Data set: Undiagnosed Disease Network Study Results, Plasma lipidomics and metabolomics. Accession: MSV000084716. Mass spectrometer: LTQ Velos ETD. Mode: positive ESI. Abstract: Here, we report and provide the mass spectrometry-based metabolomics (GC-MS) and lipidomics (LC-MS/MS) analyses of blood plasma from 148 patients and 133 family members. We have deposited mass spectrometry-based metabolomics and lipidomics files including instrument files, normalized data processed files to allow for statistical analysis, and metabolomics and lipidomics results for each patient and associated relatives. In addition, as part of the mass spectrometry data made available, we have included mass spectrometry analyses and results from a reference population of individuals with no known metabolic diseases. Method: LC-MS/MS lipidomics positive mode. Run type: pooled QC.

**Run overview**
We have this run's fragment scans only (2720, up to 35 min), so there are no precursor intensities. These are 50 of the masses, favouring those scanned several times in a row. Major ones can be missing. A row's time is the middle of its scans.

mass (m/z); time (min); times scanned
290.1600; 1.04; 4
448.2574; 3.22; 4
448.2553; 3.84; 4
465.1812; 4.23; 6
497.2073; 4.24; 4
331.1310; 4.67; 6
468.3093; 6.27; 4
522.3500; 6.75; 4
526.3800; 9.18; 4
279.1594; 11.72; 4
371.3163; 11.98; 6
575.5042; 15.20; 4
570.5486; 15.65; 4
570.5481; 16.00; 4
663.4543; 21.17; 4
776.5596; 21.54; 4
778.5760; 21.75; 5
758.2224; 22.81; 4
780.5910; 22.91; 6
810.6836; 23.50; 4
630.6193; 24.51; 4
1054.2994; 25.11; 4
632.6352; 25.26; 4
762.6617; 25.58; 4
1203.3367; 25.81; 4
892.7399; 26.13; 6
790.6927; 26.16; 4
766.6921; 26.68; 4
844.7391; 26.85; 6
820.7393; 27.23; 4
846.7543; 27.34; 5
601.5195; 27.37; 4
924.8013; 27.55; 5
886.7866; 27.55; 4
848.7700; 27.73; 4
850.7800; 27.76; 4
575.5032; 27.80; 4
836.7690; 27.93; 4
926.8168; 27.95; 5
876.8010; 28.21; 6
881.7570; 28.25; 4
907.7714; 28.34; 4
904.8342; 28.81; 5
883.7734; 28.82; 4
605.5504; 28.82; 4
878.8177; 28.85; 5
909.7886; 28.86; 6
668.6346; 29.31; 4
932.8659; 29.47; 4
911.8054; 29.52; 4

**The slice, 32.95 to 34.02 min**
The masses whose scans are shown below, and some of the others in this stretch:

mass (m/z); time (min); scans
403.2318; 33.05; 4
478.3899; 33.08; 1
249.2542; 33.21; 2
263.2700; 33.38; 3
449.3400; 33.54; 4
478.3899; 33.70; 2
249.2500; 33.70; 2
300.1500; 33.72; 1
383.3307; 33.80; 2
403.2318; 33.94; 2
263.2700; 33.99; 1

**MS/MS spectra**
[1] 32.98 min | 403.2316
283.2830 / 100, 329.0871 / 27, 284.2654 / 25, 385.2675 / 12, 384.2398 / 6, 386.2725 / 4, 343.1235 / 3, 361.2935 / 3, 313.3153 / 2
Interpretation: Tentative composition C20H35O8+. A better scan would help confirm this. Some main peaks are unassigned, so the spectrum may be mixed.

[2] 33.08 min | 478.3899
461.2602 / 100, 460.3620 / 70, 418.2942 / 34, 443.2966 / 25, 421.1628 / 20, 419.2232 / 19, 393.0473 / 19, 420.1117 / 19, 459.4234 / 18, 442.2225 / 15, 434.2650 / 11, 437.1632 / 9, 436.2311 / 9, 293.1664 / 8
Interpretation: Tentative composition C29H52NO4+. A better scan would help confirm this. Some main peaks are unassigned, so the spectrum may be mixed.

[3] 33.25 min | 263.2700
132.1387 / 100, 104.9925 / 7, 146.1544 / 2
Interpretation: Tentative composition C14H35N2O2+. Estimated probability 0.74.
Peak assignments: 132.1387: C7H18NO+ loss of C7H17NO

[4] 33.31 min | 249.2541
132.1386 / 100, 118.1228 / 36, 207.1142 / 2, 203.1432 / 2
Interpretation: Low-mass fragments fit 132.1386 C7H18NO+, 118.1228 C6H16NO+. Formula: undetermined. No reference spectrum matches.

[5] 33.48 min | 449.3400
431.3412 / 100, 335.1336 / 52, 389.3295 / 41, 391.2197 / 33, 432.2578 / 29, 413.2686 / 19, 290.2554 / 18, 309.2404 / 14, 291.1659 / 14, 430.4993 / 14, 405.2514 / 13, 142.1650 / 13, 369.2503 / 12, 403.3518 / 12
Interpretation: Tentative composition C26H45N2O4+. A better scan would help confirm this.

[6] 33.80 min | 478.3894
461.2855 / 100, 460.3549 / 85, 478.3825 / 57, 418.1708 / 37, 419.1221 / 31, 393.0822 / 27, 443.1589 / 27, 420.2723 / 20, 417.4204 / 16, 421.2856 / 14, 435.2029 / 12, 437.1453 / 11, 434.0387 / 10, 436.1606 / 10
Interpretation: Tentative composition C29H52NO4+. A better scan would help confirm this.

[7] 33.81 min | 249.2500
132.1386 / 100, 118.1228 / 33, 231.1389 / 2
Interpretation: Formula: undetermined. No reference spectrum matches.

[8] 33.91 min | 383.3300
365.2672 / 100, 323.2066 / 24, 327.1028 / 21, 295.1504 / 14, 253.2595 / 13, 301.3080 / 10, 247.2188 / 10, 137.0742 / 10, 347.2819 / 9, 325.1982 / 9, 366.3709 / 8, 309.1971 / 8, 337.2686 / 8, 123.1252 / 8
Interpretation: Tentative composition C27H43O+. A better scan would help confirm this.

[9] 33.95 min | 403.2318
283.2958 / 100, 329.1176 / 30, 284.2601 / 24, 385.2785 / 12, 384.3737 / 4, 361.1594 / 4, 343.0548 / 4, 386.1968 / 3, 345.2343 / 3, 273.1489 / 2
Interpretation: Tentative composition C20H35O8+. A better scan would help confirm this. Some main peaks are unassigned, so the spectrum may be mixed.

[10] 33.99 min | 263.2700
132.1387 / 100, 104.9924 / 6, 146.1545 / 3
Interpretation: Tentative composition C14H35N2O2+. Estimated probability 0.74.
Peak assignments: 132.1387: C7H18NO+ loss of C7H17NO

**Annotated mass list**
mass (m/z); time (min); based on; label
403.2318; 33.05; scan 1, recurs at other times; tentatively C20H35O8+ (the spectrum may be mixed) (perhaps background, or a peak's tail)
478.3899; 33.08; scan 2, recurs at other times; tentatively C29H52NO4+ (the spectrum may be mixed) (perhaps background, or a peak's tail)
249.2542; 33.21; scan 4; unknown
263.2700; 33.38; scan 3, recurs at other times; tentatively C14H35N2O2+ (perhaps background, or a peak's tail)
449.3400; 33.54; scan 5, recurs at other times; tentatively C26H45N2O4+ (perhaps background, or a peak's tail)
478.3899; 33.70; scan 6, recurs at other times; tentatively C29H52NO4+ (perhaps background, or a peak's tail)
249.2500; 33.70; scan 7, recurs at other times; unknown (perhaps background, or a peak's tail)
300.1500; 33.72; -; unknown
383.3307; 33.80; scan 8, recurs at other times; tentatively C27H43O+ (perhaps background, or a peak's tail)
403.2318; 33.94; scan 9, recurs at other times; tentatively C20H35O8+ (the spectrum may be mixed) (perhaps background, or a peak's tail)
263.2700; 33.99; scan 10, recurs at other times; tentatively C14H35N2O2+ (perhaps background, or a peak's tail)